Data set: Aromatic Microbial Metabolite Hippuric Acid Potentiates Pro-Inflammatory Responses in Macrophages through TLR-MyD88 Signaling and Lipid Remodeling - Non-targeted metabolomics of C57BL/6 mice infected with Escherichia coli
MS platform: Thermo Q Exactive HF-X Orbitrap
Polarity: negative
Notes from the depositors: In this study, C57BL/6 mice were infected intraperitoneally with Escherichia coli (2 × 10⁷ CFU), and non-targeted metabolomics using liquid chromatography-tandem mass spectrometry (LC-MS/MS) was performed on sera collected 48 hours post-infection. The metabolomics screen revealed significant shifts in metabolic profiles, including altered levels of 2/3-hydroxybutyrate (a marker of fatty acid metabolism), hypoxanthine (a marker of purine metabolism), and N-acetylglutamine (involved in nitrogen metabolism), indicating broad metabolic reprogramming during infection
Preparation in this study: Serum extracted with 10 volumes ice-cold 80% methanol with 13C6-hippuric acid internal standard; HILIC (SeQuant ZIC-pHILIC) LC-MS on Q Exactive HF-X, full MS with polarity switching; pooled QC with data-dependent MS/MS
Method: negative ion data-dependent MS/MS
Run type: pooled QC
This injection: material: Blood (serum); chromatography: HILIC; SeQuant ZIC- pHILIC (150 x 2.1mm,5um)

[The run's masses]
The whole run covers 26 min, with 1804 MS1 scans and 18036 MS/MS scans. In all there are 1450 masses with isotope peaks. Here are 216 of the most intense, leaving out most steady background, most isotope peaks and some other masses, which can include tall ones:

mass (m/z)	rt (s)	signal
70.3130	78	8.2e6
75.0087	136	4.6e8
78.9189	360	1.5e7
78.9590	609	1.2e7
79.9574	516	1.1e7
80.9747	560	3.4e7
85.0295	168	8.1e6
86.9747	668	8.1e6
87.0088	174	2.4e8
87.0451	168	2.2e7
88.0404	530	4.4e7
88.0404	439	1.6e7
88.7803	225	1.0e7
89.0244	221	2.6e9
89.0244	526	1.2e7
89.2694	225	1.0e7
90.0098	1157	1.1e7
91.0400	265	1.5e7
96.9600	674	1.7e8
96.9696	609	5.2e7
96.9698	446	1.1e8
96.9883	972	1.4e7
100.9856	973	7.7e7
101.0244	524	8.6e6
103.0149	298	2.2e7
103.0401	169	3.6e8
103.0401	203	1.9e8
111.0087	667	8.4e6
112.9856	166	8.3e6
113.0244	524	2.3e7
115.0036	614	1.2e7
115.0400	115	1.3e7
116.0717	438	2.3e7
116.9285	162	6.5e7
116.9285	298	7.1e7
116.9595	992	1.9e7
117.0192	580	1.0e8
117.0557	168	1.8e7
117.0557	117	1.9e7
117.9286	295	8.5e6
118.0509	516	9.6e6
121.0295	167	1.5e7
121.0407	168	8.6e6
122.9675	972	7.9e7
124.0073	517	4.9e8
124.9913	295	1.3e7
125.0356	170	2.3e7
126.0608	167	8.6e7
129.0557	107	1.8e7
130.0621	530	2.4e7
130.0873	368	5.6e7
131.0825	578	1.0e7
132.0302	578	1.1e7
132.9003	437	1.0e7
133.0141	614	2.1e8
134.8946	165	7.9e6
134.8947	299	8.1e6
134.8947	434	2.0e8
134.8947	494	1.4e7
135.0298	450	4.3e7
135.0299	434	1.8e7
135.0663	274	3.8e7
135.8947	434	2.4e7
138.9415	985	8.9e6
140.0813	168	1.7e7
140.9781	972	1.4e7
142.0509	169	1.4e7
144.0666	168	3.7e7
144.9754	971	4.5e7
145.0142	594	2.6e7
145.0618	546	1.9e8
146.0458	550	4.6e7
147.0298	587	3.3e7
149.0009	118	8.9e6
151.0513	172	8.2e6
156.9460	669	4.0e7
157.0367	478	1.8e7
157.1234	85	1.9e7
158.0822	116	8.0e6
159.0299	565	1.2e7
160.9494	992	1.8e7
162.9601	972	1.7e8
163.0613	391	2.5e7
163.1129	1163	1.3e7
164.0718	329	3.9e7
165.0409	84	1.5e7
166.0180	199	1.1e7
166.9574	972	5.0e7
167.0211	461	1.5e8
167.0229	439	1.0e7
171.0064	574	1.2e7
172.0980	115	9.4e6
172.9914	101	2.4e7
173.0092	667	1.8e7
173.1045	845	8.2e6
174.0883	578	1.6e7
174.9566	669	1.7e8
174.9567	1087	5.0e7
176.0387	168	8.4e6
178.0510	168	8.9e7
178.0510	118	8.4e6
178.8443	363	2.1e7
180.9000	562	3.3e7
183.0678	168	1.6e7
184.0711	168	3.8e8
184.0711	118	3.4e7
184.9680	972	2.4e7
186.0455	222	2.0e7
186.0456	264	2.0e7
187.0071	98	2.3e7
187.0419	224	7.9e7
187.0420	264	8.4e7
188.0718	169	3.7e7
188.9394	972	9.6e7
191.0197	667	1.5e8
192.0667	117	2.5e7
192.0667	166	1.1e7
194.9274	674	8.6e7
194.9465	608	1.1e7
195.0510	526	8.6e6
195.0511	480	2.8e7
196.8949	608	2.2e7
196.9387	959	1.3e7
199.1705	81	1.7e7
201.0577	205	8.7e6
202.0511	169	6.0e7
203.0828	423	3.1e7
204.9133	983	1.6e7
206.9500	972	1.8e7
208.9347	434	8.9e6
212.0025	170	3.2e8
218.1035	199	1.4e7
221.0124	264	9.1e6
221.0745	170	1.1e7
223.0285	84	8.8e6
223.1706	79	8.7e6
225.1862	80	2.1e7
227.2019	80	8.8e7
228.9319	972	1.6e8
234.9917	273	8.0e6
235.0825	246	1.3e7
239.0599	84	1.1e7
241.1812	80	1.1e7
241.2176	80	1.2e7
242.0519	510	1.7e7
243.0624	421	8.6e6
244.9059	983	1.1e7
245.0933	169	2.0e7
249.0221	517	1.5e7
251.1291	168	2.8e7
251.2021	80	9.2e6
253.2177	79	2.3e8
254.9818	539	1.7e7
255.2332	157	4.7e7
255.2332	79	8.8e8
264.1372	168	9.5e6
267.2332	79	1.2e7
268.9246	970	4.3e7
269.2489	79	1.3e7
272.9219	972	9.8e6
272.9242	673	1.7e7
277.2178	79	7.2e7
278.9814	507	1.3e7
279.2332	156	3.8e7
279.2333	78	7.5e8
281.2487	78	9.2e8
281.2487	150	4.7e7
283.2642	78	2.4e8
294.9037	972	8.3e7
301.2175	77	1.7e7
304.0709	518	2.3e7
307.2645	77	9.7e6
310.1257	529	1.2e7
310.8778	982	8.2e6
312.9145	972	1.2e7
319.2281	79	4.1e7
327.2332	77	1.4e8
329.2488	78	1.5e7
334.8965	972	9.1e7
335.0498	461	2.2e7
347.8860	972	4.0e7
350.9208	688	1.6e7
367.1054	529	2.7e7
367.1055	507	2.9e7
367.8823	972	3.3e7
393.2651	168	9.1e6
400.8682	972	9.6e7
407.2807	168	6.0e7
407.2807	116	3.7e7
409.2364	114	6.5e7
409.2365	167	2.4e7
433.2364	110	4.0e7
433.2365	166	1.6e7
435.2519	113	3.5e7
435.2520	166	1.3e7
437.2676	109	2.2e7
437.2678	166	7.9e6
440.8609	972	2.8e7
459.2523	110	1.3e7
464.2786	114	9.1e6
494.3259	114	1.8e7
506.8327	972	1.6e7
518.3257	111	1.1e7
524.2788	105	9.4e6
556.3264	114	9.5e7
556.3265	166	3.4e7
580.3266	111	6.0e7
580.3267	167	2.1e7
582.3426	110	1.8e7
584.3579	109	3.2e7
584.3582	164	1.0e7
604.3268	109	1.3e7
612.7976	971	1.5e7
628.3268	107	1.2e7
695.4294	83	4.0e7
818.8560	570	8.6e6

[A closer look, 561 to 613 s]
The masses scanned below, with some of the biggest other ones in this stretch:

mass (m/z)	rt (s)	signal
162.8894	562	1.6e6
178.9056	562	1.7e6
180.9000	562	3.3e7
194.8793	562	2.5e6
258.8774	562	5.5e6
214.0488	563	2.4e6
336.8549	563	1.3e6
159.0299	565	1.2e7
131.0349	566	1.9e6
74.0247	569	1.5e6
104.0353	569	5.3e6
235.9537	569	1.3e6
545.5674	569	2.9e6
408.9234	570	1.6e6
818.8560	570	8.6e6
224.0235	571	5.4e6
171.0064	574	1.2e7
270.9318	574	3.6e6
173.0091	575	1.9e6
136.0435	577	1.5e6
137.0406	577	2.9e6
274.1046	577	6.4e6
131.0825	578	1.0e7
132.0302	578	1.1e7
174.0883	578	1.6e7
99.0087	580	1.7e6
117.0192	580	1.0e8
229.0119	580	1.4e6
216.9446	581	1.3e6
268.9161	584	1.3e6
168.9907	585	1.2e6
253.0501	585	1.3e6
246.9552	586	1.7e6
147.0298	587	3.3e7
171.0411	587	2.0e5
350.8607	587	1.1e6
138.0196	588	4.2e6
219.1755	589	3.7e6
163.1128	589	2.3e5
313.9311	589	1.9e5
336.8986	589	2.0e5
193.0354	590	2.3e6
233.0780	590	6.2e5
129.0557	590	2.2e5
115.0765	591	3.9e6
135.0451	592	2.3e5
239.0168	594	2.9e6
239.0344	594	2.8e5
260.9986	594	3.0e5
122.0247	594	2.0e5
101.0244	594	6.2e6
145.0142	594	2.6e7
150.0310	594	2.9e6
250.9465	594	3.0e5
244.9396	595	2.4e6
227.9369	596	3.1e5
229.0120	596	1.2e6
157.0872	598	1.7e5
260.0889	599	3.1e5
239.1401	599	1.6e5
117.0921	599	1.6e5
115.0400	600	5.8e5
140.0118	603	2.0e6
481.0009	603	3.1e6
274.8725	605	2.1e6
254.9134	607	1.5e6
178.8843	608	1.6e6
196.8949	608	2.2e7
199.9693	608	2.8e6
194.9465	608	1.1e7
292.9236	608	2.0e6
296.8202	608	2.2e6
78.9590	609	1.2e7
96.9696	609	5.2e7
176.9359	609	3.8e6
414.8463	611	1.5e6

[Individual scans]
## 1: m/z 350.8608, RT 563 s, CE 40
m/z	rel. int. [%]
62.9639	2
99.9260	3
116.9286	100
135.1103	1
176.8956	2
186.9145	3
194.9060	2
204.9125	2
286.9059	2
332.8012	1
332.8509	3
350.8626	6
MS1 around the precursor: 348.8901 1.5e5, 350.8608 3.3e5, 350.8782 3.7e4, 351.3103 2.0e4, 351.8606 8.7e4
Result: Reads as inorganic or metal-containing ion. Estimated probability 0.80.

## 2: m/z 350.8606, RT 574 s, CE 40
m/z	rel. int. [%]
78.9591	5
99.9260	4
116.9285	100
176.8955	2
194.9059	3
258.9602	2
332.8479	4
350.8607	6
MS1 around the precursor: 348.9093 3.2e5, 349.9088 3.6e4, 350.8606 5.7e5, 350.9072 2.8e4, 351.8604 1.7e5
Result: Reads as inorganic or metal-containing ion. Estimated probability 0.80.

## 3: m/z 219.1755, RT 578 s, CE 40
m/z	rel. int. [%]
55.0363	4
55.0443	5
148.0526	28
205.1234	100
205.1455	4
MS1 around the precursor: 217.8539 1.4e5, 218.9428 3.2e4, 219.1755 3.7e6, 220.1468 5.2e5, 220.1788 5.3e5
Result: Best ion formula, uncertain: C15H23O-. Much of the strong signal is not assigned to this ion.

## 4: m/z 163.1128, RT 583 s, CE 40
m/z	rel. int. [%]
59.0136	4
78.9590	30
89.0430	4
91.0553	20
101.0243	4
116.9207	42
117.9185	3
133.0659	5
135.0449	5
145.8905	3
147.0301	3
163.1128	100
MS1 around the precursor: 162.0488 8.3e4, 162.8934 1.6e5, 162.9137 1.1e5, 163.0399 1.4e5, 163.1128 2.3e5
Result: Best ion formula, uncertain: C11H15O-. This scan alone may not settle the call. The spectrum may be mixed.

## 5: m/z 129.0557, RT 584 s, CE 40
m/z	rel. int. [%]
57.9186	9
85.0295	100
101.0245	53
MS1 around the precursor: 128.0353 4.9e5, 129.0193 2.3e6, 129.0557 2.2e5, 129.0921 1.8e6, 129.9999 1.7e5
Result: C6H9O3-; most likely C6H10O3 as [M-H]-. No structure assigned. Estimated probability 0.90.
Peaks: 101.0245 C4H5O3- (C2H4 lost) | 85.0295 C4H5O2- (C2H4O lost)
Candidates for C6H10O3 [M-H]-, with the chance of each: 0.37 4-methyl-2-oxopentanoic acid, CC(C)CC(=O)C(=O)O | 0.05 2-Oxohexanoic acid, CCCCC(=O)C(=O)O | 0.58 not listed

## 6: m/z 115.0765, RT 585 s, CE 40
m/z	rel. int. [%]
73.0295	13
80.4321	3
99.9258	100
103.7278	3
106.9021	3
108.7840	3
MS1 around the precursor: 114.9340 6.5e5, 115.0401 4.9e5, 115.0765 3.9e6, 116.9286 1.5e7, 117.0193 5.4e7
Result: Ion formula C6H11O2-; adduct and structure open. Much of the strong signal is not assigned to this ion.

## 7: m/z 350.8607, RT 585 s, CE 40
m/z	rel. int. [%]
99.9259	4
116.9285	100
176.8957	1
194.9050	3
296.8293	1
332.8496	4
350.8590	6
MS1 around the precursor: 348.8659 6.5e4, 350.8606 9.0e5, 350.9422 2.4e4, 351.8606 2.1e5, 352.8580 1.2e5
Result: Reads as inorganic or metal-containing ion. Estimated probability 0.80.

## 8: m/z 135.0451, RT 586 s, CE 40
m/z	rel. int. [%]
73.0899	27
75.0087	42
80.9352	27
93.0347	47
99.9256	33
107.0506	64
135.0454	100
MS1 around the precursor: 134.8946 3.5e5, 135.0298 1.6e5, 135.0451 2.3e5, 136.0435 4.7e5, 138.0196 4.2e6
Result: Tentatively Phenylacetic acid, O=C(O)Cc1ccccc1 (C8H8O2, [M-H]-). The spectrum may be mixed.

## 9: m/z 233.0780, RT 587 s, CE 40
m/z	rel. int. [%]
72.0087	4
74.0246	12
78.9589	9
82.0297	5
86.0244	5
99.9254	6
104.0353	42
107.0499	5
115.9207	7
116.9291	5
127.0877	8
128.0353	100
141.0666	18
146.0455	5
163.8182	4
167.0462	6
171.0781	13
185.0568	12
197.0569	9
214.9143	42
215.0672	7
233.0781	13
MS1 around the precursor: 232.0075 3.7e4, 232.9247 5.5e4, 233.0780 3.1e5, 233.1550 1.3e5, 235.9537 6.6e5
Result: Best ion formula, uncertain: C8H13N2O6-. The call may need more than this one scan. Estimated probability 0.84.
Peaks: 233.0781 C8H13N2O6- (precursor) | 215.0672 C8H11N2O5- (H2O lost) | 197.0569 C8H9N2O4- (2 H2O lost) | 185.0568 C7H9N2O4- (CH4O2 lost) | 171.0781 C7H11N2O3- (CH2O3 lost) | 167.0462 C7H7N2O3- | 146.0455 C5H8NO4- (C3H5NO2 lost) | 141.0666 C6H9N2O2- (C2H4O4 lost) | 128.0353 C5H6NO3- | 127.0877 C6H11N2O- | 107.0499 C7H7O- | 104.0353 C3H6NO3- | 86.0244 C3H4NO2- | 82.0297 C4H4NO- | 74.0246 C2H4NO2- | 72.0087 C2H2NO2-

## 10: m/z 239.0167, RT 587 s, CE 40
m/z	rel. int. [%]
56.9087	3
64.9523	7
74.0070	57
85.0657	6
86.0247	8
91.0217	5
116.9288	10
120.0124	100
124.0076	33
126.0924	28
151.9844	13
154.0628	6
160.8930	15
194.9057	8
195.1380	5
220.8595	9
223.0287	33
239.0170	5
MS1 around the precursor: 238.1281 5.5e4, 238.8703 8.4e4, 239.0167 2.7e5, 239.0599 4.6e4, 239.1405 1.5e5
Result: [M-H]- of C6H12N2O4S2, probably Cystine, NC(CSSCC(N)C(=O)O)C(=O)O. Estimated probability 0.87. Likely class: Carboxylic acids and derivatives. The spectrum may be mixed.
Peaks: 239.0170 C6H11N2O4S2- (precursor) | 151.9844 C3H6NO2S2- (C3H5NO2 lost) | 124.0076 C2H6NO3S- | 120.0124 C3H6NO2S- | 91.0217 C3H7OS- | 86.0247 C3H4NO2- | 85.0657 C5H9O- | 74.0070 C2H4NS- | 64.9523 HS2-
Candidates for C6H12N2O4S2 [M-H]-, with the chance of each: 0.87 Cystine, NC(CSSCC(N)C(=O)O)C(=O)O | 0.13 not listed

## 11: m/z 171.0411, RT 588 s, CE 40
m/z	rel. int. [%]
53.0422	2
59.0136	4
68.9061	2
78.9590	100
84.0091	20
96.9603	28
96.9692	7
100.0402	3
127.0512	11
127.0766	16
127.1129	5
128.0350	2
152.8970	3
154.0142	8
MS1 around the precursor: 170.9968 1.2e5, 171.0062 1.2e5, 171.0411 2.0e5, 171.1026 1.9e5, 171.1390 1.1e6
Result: Best ion formula, uncertain: C6H7N2O4-. The call may need more than this one scan. The spectrum may be mixed.

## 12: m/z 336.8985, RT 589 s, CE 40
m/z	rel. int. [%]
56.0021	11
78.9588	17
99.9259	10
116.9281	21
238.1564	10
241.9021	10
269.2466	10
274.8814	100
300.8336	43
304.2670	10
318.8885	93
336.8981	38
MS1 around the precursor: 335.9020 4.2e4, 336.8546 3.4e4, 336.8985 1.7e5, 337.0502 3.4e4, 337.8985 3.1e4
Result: Reads as inorganic or metal-containing ion. Estimated probability 0.80.

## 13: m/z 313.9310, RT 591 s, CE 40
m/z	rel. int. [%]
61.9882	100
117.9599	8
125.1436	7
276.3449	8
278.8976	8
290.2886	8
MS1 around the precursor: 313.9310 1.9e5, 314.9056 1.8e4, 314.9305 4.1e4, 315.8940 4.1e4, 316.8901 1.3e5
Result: Ranked ion formulas (unconfirmed): C7H6BrFNO7-, score 0.99.

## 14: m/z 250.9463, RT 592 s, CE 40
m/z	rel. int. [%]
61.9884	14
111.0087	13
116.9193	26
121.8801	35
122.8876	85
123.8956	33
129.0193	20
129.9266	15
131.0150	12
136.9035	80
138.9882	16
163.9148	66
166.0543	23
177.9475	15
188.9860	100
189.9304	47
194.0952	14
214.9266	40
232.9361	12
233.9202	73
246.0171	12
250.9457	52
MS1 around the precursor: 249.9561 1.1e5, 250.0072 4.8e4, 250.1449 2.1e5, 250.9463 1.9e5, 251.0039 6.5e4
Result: Reads as inorganic or metal-containing ion. Estimated probability 0.80.

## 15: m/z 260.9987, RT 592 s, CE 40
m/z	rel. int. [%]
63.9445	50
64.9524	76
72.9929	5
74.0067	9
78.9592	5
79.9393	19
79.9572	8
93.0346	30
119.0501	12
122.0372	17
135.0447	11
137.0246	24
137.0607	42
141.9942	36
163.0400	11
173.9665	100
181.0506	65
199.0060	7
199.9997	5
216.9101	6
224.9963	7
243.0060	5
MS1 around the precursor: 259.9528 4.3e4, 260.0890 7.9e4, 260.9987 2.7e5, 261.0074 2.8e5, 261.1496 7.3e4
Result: Elutes with scan 10, and the two masses fit one molecule, C6H12N2O4S2, as [M-H]- there and [M+Na-2H]- here. Without that clue: Unassigned. The spectrum may be mixed.

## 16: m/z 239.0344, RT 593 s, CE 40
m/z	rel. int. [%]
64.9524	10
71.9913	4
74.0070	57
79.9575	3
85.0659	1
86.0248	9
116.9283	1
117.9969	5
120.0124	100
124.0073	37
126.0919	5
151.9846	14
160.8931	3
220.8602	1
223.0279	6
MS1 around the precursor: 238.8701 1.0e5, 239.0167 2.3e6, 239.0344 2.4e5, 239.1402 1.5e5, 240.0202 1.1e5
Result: Best ion formula, uncertain: C6H11N2O6S-. Estimated probability 0.51. The spectrum may be mixed.
Peaks: 124.0073 C2H6NO3S- | 120.0124 C3H6NO2S- | 117.9969 C3H4NO2S- | 86.0248 C3H4NO2- | 74.0070 C2H4NS-

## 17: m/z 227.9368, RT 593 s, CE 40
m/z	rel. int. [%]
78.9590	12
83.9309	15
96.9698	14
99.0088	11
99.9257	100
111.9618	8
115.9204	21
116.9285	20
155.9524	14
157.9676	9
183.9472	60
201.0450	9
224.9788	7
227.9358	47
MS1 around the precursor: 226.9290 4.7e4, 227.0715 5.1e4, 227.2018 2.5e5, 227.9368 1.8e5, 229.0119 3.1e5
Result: Reads as inorganic or metal-containing ion. Estimated probability 0.80.

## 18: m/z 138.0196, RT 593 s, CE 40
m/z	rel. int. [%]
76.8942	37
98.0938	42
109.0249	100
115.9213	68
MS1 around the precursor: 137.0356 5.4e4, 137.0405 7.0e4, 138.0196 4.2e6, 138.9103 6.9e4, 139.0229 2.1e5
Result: Best ion formula, uncertain: C6H4NO3-. Much of the strong signal is not assigned to this ion.

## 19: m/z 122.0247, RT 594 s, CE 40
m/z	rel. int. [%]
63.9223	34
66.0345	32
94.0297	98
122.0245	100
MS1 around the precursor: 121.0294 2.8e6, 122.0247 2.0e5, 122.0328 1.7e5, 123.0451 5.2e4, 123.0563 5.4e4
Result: C6H4NO2-; most likely C6H5NO2 as [M-H]-. No structure assigned. Estimated probability 0.92.
Peaks: 122.0245 C6H4NO2- (precursor) | 94.0297 C5H4NO- (CO lost) | 66.0345 C4H4N- (C2O2 lost)

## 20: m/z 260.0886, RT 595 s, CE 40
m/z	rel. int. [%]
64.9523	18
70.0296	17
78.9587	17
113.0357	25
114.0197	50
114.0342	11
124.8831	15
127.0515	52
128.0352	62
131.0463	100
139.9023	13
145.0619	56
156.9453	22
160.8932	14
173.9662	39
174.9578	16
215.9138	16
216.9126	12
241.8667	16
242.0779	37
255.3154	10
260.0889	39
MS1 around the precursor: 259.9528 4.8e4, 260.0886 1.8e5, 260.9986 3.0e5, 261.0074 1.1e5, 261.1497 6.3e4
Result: C9H14N3O6-; most likely C9H15N3O6 as [M-H]-. No structure assigned. Estimated probability 0.93. Likely class: Carboxylic acids and derivatives.
Peaks: 260.0889 C9H14N3O6- (precursor) | 242.0779 C9H12N3O5- (H2O lost) | 145.0619 C5H9N2O3- | 131.0463 C4H7N2O3- | 128.0352 C5H6NO3- | 127.0515 C5H7N2O2- | 114.0197 C4H4NO3- | 113.0357 C4H5N2O2- | 70.0296 C3H4NO-
Candidates for C9H15N3O6 [M-H]-, with the chance of each: 0.48 gamma-Glutamylasparagine, NC(=O)CC(NC(=O)CCC(N)C(=O)O)C(=O)O | 0.09 Aspartyl-Gamma-glutamate, NC(CCC(=O)NC(=O)C(N)CC(=O)O)C(=O)O | 0.03 NC(CCC(=O)NC(=O)CC(N)C(=O)O)C(=O)O (in silico) | 0.40 not listed

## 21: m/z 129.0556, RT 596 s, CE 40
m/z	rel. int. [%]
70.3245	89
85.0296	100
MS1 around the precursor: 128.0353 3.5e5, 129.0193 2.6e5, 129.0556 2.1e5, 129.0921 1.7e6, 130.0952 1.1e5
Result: C6H9O3-; most likely C6H10O3 as [M-H]-. No structure assigned. This scan alone may not settle the call. Estimated probability 0.84. The spectrum may be mixed.
Peaks: 85.0296 C4H5O2- (C2H4O lost)
Candidates for C6H10O3 [M-H]-, with the chance of each: 0.33 4-methyl-2-oxopentanoic acid, CC(C)CC(=O)C(=O)O | 0.04 2-Oxohexanoic acid, CCCCC(=O)C(=O)O | 0.63 not listed

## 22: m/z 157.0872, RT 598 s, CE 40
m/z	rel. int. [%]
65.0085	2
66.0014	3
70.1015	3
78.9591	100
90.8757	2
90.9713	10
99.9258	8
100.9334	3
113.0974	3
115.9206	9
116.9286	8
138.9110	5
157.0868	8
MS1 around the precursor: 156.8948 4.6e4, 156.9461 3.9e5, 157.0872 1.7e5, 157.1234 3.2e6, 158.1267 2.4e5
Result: Reads as inorganic or metal-containing ion. Estimated probability 0.80. The spectrum may be mixed.

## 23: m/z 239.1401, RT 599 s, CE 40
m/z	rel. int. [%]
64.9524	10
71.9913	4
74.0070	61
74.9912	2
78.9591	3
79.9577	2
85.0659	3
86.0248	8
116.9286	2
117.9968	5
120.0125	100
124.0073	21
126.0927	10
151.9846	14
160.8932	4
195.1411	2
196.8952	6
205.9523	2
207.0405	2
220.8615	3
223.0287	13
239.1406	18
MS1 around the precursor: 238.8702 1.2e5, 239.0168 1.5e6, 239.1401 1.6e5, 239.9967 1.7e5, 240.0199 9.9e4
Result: No annotation. The spectrum may be mixed.

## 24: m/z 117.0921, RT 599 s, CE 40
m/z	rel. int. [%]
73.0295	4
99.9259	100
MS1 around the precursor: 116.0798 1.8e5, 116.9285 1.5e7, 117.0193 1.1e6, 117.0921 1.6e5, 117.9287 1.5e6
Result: Best ion formula, uncertain: C6H13O2-. The spectrum may be mixed.

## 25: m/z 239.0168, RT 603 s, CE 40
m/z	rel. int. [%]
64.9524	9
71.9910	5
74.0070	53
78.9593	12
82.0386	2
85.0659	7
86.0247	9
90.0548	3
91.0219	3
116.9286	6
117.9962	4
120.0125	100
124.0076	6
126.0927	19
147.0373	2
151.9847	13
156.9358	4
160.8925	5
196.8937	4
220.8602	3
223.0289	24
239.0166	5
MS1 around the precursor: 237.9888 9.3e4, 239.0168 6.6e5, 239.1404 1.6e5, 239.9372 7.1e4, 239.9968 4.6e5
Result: Formula C6H12N2O4S2, ion [M-H]-. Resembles Cystine (NC(CSSCC(N)C(=O)O)C(=O)O) but not peak for peak; possibly an isomer. Class: Organic acids and derivatives / Carboxylic acids and derivatives.
Peaks: 239.0166 C6H11N2O4S2- (precursor) | 151.9847 C3H6NO2S2- (C3H5NO2 lost) | 120.0125 C3H6NO2S- | 117.9962 C3H4NO2S- | 86.0247 C3H4NO2- | 74.0070 C2H4NS- | 71.9910 C2H2NS- | 64.9524 HS2-

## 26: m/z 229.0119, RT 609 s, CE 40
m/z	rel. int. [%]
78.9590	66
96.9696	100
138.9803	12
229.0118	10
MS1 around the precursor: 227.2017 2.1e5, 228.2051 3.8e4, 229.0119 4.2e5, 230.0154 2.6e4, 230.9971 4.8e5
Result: Ion formula C5H10O8P-; adduct and structure open. Estimated probability 1.00.
Peaks: 229.0118 C5H10O8P- (precursor) | 138.9803 C2H4O5P- (C3H6O3 lost) | 96.9696 H2O4P- | 78.9590 O3P-

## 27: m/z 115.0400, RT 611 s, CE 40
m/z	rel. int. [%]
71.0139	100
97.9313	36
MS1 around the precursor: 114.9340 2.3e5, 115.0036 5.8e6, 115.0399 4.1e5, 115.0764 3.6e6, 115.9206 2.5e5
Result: C5H7O3-; most likely C5H8O3 as [M-H]-. No structure assigned. Estimated probability 0.97.
Peaks: 71.0139 C3H3O2- (C2H4O lost)
Candidates for C5H8O3 [M-H]-, with the chance of each: 0.27 Hydroxyethyl acrylate, C=CC(=O)OCCO | 0.10 3-hydroxycyclobutane-1-carboxylic acid, O=C(O)C1CC(O)C1 | 0.08 3-ethenoxypropanoic acid, C=COCCC(=O)O | 0.06 allyl lactate, C=COC(=O)C(C)O | 0.05 4-methyloxetane-2-carboxylic acid, CC1CC(C(=O)O)O1 | 0.44 not listed

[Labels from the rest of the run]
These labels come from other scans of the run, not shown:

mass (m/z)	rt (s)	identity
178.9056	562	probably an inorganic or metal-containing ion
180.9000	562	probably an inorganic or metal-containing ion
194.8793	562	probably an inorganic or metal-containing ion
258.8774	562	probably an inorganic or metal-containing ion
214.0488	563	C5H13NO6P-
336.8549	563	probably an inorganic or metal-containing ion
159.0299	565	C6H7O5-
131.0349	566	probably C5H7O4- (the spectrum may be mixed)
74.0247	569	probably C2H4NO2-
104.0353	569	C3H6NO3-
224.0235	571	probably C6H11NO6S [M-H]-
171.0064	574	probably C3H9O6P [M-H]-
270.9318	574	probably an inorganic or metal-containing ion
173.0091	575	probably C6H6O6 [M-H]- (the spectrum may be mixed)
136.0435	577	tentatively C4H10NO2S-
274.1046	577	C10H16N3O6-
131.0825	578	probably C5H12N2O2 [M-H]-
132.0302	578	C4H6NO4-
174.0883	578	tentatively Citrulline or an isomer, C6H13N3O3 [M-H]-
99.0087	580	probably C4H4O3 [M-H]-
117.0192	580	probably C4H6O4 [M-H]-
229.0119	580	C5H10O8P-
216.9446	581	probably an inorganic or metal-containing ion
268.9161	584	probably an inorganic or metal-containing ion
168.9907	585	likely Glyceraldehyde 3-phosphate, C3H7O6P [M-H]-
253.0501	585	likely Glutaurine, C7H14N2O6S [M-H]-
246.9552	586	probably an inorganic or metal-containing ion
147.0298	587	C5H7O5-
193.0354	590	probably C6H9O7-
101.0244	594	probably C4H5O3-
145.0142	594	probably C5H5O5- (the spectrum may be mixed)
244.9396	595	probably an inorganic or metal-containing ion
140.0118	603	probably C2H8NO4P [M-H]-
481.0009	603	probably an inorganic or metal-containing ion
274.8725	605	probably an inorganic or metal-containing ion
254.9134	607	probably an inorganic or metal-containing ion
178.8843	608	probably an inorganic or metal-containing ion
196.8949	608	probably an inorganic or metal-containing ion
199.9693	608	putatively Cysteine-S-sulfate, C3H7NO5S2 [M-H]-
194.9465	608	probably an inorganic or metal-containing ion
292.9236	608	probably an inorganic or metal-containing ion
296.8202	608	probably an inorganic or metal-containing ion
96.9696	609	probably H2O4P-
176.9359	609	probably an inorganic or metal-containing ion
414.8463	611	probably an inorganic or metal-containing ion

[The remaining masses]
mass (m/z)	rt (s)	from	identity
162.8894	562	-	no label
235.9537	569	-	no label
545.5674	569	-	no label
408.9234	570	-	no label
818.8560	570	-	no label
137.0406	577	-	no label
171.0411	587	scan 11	tentatively C6H7N2O4- (the spectrum may be mixed)
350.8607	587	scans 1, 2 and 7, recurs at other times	probably an inorganic or metal-containing ion (perhaps background, or a peak's tail)
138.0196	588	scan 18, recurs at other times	tentatively C6H4NO3- (the spectrum may be mixed) (perhaps background, or a peak's tail)
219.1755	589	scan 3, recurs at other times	tentatively C15H23O- (the spectrum may be mixed) (perhaps background, or a peak's tail)
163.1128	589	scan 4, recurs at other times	tentatively C11H15O- (the spectrum may be mixed) (perhaps background, or a peak's tail)
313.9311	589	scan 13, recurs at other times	no label (perhaps background, or a peak's tail)
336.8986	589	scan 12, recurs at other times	probably an inorganic or metal-containing ion (perhaps background, or a peak's tail)
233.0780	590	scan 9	tentatively C8H13N2O6-
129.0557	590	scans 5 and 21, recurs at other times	probably C6H10O3 [M-H]- (perhaps background, or a peak's tail)
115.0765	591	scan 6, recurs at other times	probably C6H11O2- (the spectrum may be mixed) (perhaps background, or a peak's tail)
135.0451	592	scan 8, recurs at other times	tentatively Phenylacetic acid, C8H8O2 [M-H]- (the spectrum may be mixed) (perhaps background, or a peak's tail)
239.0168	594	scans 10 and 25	likely Cystine, C6H12N2O4S2 [M-H]- (the spectrum may be mixed)
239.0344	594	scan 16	tentatively C6H11N2O6S- (the spectrum may be mixed)
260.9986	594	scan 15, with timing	probably [M+Na-2H]- of the molecule that gives 239.0168 (likely Cystine)
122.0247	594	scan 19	probably C6H5NO2 [M-H]-
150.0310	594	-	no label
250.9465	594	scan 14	probably an inorganic or metal-containing ion
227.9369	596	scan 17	probably an inorganic or metal-containing ion
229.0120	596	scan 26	C5H10O8P-
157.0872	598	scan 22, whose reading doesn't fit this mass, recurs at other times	no label (perhaps background, or a peak's tail)
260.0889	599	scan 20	probably C9H15N3O6 [M-H]-
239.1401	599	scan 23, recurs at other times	no label (perhaps background, or a peak's tail)
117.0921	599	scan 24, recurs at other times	tentatively C6H13O2- (the spectrum may be mixed) (perhaps background, or a peak's tail)
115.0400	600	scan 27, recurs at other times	probably C5H8O3 [M-H]- (perhaps background, or a peak's tail)
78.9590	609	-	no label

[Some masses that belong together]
- At 594 s, 2 masses probably come from one molecule, likely Cystine (C6H12N2O4S2): 239.0168 [M-H]- and 260.9986 [M+Na-2H]-.